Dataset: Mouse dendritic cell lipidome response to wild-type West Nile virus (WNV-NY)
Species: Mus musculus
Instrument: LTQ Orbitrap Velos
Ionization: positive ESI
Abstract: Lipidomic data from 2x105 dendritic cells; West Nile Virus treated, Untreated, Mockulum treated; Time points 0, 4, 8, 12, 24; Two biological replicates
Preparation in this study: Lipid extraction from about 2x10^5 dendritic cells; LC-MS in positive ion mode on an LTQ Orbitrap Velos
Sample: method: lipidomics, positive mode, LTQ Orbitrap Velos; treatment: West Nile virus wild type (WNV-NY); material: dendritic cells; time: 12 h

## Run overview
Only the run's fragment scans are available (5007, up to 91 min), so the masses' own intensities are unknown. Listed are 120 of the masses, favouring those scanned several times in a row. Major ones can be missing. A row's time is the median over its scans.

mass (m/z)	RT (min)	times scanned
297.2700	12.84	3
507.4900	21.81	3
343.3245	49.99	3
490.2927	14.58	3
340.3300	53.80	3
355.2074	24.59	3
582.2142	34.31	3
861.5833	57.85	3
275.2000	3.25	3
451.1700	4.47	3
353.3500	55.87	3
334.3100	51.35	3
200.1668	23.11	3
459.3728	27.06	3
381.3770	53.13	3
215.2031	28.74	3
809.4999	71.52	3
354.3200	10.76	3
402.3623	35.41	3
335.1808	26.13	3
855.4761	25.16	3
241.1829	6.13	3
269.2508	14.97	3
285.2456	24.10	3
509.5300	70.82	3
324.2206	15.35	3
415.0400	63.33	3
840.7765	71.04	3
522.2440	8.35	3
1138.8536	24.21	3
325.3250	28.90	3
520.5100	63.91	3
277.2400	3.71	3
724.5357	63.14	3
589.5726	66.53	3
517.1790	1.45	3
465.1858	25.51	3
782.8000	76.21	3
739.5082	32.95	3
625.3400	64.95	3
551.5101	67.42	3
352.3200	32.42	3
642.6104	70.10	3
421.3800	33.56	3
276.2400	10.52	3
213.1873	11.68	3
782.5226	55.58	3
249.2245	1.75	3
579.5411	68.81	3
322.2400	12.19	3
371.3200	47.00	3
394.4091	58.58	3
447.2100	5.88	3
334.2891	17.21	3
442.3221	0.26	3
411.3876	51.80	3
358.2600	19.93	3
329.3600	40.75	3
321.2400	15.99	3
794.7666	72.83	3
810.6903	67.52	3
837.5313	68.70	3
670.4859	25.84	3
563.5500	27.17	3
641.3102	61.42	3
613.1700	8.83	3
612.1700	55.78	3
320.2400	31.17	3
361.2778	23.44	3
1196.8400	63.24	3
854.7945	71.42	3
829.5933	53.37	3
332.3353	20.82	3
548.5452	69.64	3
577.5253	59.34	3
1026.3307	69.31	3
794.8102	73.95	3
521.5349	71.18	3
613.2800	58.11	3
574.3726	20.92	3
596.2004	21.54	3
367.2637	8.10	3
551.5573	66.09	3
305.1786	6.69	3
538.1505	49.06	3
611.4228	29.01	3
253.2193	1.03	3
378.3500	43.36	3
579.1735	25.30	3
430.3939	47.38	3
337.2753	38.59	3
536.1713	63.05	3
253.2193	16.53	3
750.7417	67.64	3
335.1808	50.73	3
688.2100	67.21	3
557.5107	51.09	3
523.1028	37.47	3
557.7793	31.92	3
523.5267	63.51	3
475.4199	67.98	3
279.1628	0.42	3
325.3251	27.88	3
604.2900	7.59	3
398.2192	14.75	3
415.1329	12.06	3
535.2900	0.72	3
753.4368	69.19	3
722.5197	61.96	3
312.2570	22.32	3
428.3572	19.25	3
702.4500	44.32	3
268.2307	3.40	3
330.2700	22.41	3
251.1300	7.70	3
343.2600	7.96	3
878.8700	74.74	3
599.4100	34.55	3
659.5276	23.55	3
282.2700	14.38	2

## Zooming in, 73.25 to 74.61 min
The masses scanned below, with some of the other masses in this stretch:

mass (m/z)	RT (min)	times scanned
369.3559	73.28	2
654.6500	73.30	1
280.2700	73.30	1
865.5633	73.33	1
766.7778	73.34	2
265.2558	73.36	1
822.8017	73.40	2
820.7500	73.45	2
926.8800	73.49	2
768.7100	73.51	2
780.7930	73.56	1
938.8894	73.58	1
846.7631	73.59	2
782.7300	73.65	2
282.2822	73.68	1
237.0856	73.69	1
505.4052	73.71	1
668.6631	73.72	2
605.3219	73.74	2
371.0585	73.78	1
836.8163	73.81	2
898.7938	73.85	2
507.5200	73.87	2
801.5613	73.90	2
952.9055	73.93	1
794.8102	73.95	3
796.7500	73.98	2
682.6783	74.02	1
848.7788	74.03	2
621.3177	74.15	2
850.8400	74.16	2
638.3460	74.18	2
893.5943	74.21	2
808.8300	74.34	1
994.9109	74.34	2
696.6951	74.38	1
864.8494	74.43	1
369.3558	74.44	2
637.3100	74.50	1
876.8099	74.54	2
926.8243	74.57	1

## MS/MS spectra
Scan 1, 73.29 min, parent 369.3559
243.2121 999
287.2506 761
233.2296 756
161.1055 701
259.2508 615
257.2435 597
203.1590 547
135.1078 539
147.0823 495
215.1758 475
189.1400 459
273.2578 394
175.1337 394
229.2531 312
Composition C27H45+; not identified further. A better scan would help confirm this. Much of the strong signal is not assigned to this ion.

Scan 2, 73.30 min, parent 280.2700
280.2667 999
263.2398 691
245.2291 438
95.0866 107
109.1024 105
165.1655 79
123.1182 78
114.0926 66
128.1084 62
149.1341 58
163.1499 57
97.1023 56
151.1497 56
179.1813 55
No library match. No formula scored well.

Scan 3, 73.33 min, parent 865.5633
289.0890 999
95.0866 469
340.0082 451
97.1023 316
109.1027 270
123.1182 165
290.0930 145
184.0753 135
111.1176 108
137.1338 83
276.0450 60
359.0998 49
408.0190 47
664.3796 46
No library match. No formula scored well. By mass alone: 111.1176 C8H15+, 97.1023 C7H13+.

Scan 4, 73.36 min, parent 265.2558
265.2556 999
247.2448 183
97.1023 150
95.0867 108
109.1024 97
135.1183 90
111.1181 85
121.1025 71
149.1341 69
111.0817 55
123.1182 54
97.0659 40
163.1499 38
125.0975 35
Level 3: related to the [M+H-H2O]+ ion of Lactobacillic acid, CCCCCCC1CC1CCCCCCCCCC(=O)O, with -CH2 (-14.0157 Da). Ion formula C18H33O+.
Peak formulas, by exact mass: 95.0867 C7H11+ (loss of C11H22O); 97.0659 C6H9O+ (loss of C12H24); 97.1023 C7H13+ (loss of C11H20O); 109.1024 C8H13+ (loss of C10H20O); 111.0817 C7H11O+ (loss of C11H22); 111.1181 C8H15+ (loss of C10H18O); 121.1025 C9H13+ (loss of C9H20O); 123.1182 C9H15+ (loss of C9H18O); 125.0975 C8H13O+ (loss of C10H20); 135.1183 C10H15+ (loss of C8H18O); 149.1341 C11H17+ (loss of C7H16O); 163.1499 C12H19+ (loss of C6H14O); 247.2448 C18H31+ (loss of H2O); 265.2556 C18H33O+ precursor

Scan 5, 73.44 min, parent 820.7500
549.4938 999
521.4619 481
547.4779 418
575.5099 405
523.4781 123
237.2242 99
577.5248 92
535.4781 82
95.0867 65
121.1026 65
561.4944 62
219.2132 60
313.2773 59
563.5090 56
C51H98NO6+; most likely C51H94O6 as [M+NH4]+. No structure assigned.
Peak formulas, by exact mass: 95.0867 C7H11+; 121.1026 C9H13+; 219.2132 C16H27+; 237.2242 C16H29O+; 313.2773 C19H37O3+; 521.4619 C33H61O4+; 523.4781 C33H63O4+; 535.4781 C34H63O4+; 547.4779 C35H63O4+; 549.4938 C35H65O4+; 561.4944 C36H65O4+; 563.5090 C36H67O4+; 575.5099 C37H67O4+; 577.5248 C37H69O4+

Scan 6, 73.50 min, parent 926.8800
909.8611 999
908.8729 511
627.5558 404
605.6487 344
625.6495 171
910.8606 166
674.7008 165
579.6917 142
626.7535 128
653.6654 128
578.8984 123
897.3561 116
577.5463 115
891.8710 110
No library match. No formula scored well. Precursor loses NH3 to 909.8611, H2O to 908.8729.

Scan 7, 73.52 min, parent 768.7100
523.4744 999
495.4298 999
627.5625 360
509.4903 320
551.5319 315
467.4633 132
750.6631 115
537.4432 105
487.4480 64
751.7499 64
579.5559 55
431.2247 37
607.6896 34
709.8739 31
Tentative composition C47H94NO6+.
Peak formulas, by exact mass: 523.4744 C33H63O4+; 627.5625 C38H75O6+ (loss of C9H19N)

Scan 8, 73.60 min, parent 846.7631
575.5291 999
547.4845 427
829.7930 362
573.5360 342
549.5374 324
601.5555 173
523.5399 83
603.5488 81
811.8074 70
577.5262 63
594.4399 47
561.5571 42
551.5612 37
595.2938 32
Tentative composition C53H100NO6+. Class: Glycerolipids.
Peak formulas, by exact mass: 573.5360 C38H69O3+; 575.5291 C34H71O6+; 577.5262 C37H69O4+; 601.5555 C40H73O3+

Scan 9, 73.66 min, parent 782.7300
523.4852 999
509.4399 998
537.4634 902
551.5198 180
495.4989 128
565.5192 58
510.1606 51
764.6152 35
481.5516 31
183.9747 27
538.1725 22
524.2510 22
triacylglycerol; TG 45:0; C48H92O6; [M+NH4]+.
Peak formulas, by exact mass: 565.5192 C36H69O4+

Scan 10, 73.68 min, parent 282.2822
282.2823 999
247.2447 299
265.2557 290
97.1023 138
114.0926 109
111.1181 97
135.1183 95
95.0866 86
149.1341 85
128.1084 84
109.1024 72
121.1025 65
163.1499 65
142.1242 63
A weak lead: FA 18:1 amide, C18H35NO, [M+H]+.
Peak formulas, by exact mass: 95.0866 C7H11+ (loss of C11H25NO); 97.1023 C7H13+ (loss of C11H23NO); 109.1024 C8H13+ (loss of C10H23NO); 111.1181 C8H15+ (loss of C10H21NO); 114.0926 C6H12NO+ (loss of C12H24); 121.1025 C9H13+; 128.1084 C7H14NO+ (loss of C11H22); 135.1183 C10H15+; 142.1242 C8H16NO+ (loss of C10H20); 149.1341 C11H17+; 247.2447 C18H31+ (loss of H2O + NH3); 265.2557 C18H33O+ (loss of NH3); 282.2823 C18H36NO+ precursor

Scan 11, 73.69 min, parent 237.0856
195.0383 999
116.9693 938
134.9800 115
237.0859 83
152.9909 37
Likely calcium adduct ion: CaC8H21O3S+.

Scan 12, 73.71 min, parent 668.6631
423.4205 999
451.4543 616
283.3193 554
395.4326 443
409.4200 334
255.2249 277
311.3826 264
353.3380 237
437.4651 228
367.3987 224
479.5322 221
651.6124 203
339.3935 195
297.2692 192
A weak lead: Cer 42:0;O3, C42H85NO4, [M+H]+. A better scan would help confirm this.
Peak formulas, by exact mass: 367.3987 C25H51O+; 395.4326 C27H55O+; 423.4205 C28H55O2+; 451.4543 C30H59O2+

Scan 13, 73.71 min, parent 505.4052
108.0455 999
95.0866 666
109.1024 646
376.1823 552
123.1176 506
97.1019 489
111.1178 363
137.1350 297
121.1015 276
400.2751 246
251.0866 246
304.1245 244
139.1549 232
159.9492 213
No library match. Formula candidates: C30H53N2O4+ 0.23. By mass alone: 137.1350 C10H17+, 111.1178 C8H15+, 97.1019 C7H13+.

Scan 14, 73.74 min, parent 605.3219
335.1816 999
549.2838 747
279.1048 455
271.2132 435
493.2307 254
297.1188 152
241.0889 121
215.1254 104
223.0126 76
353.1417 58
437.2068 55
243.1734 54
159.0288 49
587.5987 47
[M+H]+ of C33H50O6P2, probably Bis (2,4-di-tert-butylphenyl) pentaerythritol diphosphite, CC(C)(C)c1ccc(OP2OCC3(CO2)COP(Oc2ccc(C(C)(C)C)cc2C(C)(C)C)OC3)c(C(C)(C)C)c1. A better scan would help confirm this.
Peak formulas, by exact mass: 437.2068 C23H35O4P2+ (loss of C10H16O2); 493.2307 C26H39O5P2+ (loss of C7H12O)
Candidates for C33H50O6P2 [M+H]+, with the chance of each: Bis (2,4-di-tert-butylphenyl) pentaerythritol diphosphite, CC(C)(C)c1ccc(OP2OCC3(CO2)COP(Oc2ccc(C(C)(C)C)cc2C(C)(C)C)OC3)c(C(C)(C)C)c1: 73%; something else: 27%

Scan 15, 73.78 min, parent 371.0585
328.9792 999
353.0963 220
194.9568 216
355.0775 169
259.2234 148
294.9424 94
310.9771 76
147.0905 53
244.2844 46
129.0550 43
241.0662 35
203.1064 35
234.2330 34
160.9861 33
Likely metal adduct ion. A better scan would help confirm this.

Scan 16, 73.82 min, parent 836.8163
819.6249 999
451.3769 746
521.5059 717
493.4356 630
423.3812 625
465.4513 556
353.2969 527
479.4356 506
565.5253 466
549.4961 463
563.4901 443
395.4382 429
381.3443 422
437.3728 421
Tentative composition C53H106NO5+. A better scan would help confirm this.

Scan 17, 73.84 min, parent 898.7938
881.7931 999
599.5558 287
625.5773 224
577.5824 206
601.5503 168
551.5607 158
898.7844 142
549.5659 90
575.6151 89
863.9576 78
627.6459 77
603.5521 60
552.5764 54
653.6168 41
Tentative composition C57H104NO6+.
Peak formulas, by exact mass: 549.5659 C37H73O2+; 551.5607 C40H71+; 552.5764 C36H74NO2+; 575.6151 C40H79O+; 577.5824 C42H73+; 601.5503 C36H73O6+; 625.5773 C39H77O5+; 627.6459 C44H83O+; 653.6168 C41H81O5+

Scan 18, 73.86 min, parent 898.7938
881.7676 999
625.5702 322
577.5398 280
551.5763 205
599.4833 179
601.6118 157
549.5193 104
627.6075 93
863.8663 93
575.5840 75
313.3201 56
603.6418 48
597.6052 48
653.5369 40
Composition C57H104NO6+; not identified further. Class: Glycerolipids.
Peak formulas, by exact mass: 551.5763 C37H75O2+; 575.5840 C39H75O2+; 577.5398 C41H69O+; 597.6052 C42H77O+; 627.6075 C43H79O2+; 881.7676 C57H101O6+ (loss of NH3)

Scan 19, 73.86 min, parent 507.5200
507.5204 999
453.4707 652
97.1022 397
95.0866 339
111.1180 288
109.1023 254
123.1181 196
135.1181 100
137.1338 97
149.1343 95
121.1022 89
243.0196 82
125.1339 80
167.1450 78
Tentative composition C34H67O2+.
Peak formulas, by exact mass: 95.0866 C7H11+; 97.1022 C7H13+; 109.1023 C8H13+; 111.1180 C8H15+; 121.1022 C9H13+; 123.1181 C9H15+; 125.1339 C9H17+; 135.1181 C10H15+; 137.1338 C10H17+; 149.1343 C11H17+; 167.1450 C11H19O+; 453.4707 C30H61O2+ (loss of C4H6); 507.5204 C34H67O2+ precursor

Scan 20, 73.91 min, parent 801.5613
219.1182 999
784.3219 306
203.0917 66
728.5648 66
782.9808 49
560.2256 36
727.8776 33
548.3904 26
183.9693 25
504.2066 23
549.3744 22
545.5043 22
Tentatively Irganox 3114, CC(C)(C)c1cc(Cn2c(=O)n(Cc3cc(C(C)(C)C)c(O)c(C(C)(C)C)c3)c(=O)n(Cc3cc(C(C)(C)C)c(O)c(C(C)(C)C)c3)c2=O)cc(C(C)(C)C)c1O (C48H69N3O6, [M+NH4]+). A better scan would help confirm this.
Peak formulas, by exact mass: 219.1182 C17H15+
Candidates for C48H69N3O6 [M+NH4]+, with the chance of each: Irganox 3114, CC(C)(C)c1cc(Cn2c(=O)n(Cc3cc(C(C)(C)C)c(O)c(C(C)(C)C)c3)c(=O)n(Cc3cc(C(C)(C)C)c(O)c(C(C)(C)C)c3)c2=O)cc(C(C)(C)C)c1O: 69%; something else: 31%

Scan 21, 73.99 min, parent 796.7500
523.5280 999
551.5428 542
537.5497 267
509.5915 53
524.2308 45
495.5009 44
Composition C49H98NO6+; not identified further. A better scan would help confirm this.

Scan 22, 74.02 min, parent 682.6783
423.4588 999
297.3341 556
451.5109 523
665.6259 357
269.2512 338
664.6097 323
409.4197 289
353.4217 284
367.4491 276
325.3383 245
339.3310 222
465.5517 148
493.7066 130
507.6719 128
A weak lead: Cer 43:0;O3, C43H87NO4, [M+H]+. A better scan would help confirm this.
Peak formulas, by exact mass: 269.2512 C17H33O2+; 339.3310 C22H43O2+; 353.4217 C25H53+; 423.4588 C29H59O+

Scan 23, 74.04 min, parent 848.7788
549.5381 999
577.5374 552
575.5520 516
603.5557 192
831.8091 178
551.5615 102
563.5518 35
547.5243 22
Tentative composition C53H102NO6+.

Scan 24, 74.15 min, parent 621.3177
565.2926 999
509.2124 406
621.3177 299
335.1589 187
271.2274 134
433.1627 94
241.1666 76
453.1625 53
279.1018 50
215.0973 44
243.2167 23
C33H51O7P2+; most likely C33H50O7P2 as [M+H]+. No structure assigned. A better scan would help confirm this.
Peak formulas, by exact mass: 215.0973 C7H21O3P2+; 271.2274 C16H31O3+; 433.1627 C19H31O7P2+ (loss of C14H20); 453.1625 C22H31O6P2+ (loss of C11H20O); 565.2926 C30H47O6P2+ (loss of C3H4O); 621.3177 C33H51O7P2+ precursor
Candidates for C33H50O7P2 [M+H]+, with the chance of each: CC(C)(C)c1ccc(OP2OCC3(CO2)COP(=O)(Oc2ccc(C(C)(C)C)cc2C(C)(C)C)OC3)c(C(C)(C)C)c1: 29%; CC(C)(C)c1ccc(OP2(=O)OCC3(CO2)COP(=O)(c2ccc(C(C)(C)C)cc2C(C)(C)C)OC3)c(C(C)(C)C)c1 (in silico): 3%; something else: 68%

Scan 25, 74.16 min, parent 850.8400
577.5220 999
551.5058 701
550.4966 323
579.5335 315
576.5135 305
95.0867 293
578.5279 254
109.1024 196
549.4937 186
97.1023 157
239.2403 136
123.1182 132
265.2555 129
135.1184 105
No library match. No formula scored well. By mass alone: 97.1023 C7H13+.

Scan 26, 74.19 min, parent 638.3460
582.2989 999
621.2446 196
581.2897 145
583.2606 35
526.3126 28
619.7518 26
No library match. Formula candidates: C29H52NO14+ 0.12.

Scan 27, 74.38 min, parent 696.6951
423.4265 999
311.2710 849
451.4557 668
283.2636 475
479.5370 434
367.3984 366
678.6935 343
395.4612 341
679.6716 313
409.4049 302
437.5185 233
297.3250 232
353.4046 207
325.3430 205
Tentative composition C44H90NO4+. A better scan would help confirm this.
Peak formulas, by exact mass: 283.2636 C18H35O2+; 367.3984 C25H51O+; 395.4612 C28H59+; 409.4049 C27H53O2+; 423.4265 C28H55O2+; 451.4557 C30H59O2+; 679.6716 C44H87O4+ (loss of NH3)

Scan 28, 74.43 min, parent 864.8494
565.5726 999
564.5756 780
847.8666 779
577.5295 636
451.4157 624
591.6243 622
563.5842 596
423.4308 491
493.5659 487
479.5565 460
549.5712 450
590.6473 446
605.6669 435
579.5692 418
Tentative composition C55H110NO5+.
Peak formulas, by exact mass: 451.4157 C29H55O3+; 479.5565 C34H71+; 549.5712 C37H73O2+; 563.5842 C38H75O2+; 564.5756 C37H74NO2+; 605.6669 C42H85O+

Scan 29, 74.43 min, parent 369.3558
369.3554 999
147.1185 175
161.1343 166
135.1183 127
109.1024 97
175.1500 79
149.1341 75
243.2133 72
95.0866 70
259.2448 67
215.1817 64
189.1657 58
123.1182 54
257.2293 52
C27H45+; most likely C27H48O2 as [M+H-2H2O]+. No structure assigned.
Peak formulas, by exact mass: 95.0866 C7H11+; 109.1024 C8H13+; 123.1182 C9H15+; 135.1183 C10H15+; 147.1185 C11H15+; 149.1341 C11H17+; 161.1343 C12H17+; 175.1500 C13H19+ (loss of C14H26); 189.1657 C14H21+ (loss of C13H24); 215.1817 C16H23+ (loss of C11H22); 243.2133 C18H27+ (loss of C9H18); 257.2293 C19H29+ (loss of C8H16); 259.2448 C19H31+ (loss of C8H14); 369.3554 C27H45+ precursor
Candidates for C27H48O2 [M+H-2H2O]+, with the chance of each: 5-beta-cholestan-3-beta,6-beta-diol, CC(C)CCCC(C)C1CCC2C3CC(O)C4CC(O)CCC4(C)C3CCC12C: 13%; CC(C)CCCC(C)C1CCC2C3CCC4CC(O)CC(O)C4(C)C3CCC12C: 6%; 5beta-cholestane-3alpha,7alpha-diol, CC(C)CCCC(C)C1CCC2C3C(O)CC4CC(O)CCC4(C)C3CCC12C: 5%; 5alpha-Hydroxycholesterol, CC(C)CCCC(C)C1CCC2C3CCC4(O)CC(O)CCC4(C)C3CCC12C: 5%; something else: 71%

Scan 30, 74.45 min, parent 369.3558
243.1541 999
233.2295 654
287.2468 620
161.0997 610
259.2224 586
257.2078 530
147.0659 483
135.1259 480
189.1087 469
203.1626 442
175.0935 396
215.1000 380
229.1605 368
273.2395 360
Composition C27H45+; not identified further. A better scan would help confirm this. Much of the strong signal is not assigned to this ion.

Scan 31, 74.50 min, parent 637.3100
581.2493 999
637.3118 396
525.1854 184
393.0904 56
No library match. Formula candidates: C29H49O15+ 0.34. Precursor loses C4H8 to 581.2493.

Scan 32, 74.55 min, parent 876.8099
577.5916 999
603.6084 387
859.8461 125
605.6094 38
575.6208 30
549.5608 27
Tentative composition C55H106NO6+.
Peak formulas, by exact mass: 577.5916 C39H77O2+; 603.6084 C41H79O2+

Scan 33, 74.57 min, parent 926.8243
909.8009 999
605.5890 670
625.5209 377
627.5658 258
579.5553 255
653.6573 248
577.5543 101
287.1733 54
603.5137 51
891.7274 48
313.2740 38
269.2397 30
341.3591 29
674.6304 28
Tentative composition C59H108NO6+.
Peak formulas, by exact mass: 579.5553 C41H71O+; 605.5890 C40H77O3+; 625.5209 C41H69O4+; 627.5658 C38H75O6+; 653.6573 C42H85O4+; 909.8009 C59H105O6+ (loss of NH3)

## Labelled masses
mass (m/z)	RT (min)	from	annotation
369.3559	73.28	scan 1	probably C27H45+ (the spectrum may be mixed)
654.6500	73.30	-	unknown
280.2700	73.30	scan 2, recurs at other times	unknown (perhaps background, or a peak's tail)
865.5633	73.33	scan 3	unknown
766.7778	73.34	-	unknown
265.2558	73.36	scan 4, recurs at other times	C18H33O+ (perhaps background, or a peak's tail)
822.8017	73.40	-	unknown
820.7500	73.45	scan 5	probably C51H94O6 [M+NH4]+
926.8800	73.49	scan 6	unknown
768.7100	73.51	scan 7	tentatively C47H94NO6+
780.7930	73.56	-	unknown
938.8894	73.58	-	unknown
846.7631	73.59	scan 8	tentatively C53H100NO6+
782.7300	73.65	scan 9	TG 45:0, C48H92O6 [M+NH4]+
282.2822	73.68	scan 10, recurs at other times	tentatively FA 18:1 amide, C18H35NO [M+H]+, usually a lab contaminant (perhaps background, or a peak's tail)
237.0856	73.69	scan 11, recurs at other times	probably a calcium adduct ion (perhaps background, or a peak's tail)
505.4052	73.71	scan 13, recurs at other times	unknown (perhaps background, or a peak's tail)
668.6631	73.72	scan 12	tentatively Cer 42:0;O3, C42H85NO4 [M+H]+
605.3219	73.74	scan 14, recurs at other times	likely Bis (2,4-di-tert-butylphenyl) pentaerythritol diphosphite, C33H50O6P2 [M+H]+, usually a lab contaminant (perhaps background, or a peak's tail)
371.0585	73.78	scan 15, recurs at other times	probably a metal adduct ion (perhaps background, or a peak's tail)
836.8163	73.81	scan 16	tentatively C53H106NO5+
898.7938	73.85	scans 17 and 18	tentatively C57H104NO6+
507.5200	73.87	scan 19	tentatively C34H67O2+
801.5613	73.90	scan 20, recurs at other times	tentatively Irganox 3114, C48H69N3O6 [M+NH4]+, usually a lab contaminant (perhaps background, or a peak's tail)
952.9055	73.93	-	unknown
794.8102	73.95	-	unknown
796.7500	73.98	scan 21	probably C49H98NO6+
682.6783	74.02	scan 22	tentatively Cer 43:0;O3, C43H87NO4 [M+H]+
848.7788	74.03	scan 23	tentatively C53H102NO6+
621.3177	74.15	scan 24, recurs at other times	probably C33H50O7P2 [M+H]+ (perhaps background, or a peak's tail)
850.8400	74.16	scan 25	unknown
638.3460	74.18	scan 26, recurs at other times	unknown (perhaps background, or a peak's tail)
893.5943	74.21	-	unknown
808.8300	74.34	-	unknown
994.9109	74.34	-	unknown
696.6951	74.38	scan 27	tentatively C44H90NO4+
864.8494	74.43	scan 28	tentatively C55H110NO5+
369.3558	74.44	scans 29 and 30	probably C27H48O2 [M+H-2H2O]+
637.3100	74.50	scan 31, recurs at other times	unknown (perhaps background, or a peak's tail)
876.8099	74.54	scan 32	tentatively C55H106NO6+
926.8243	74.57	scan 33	tentatively C59H108NO6+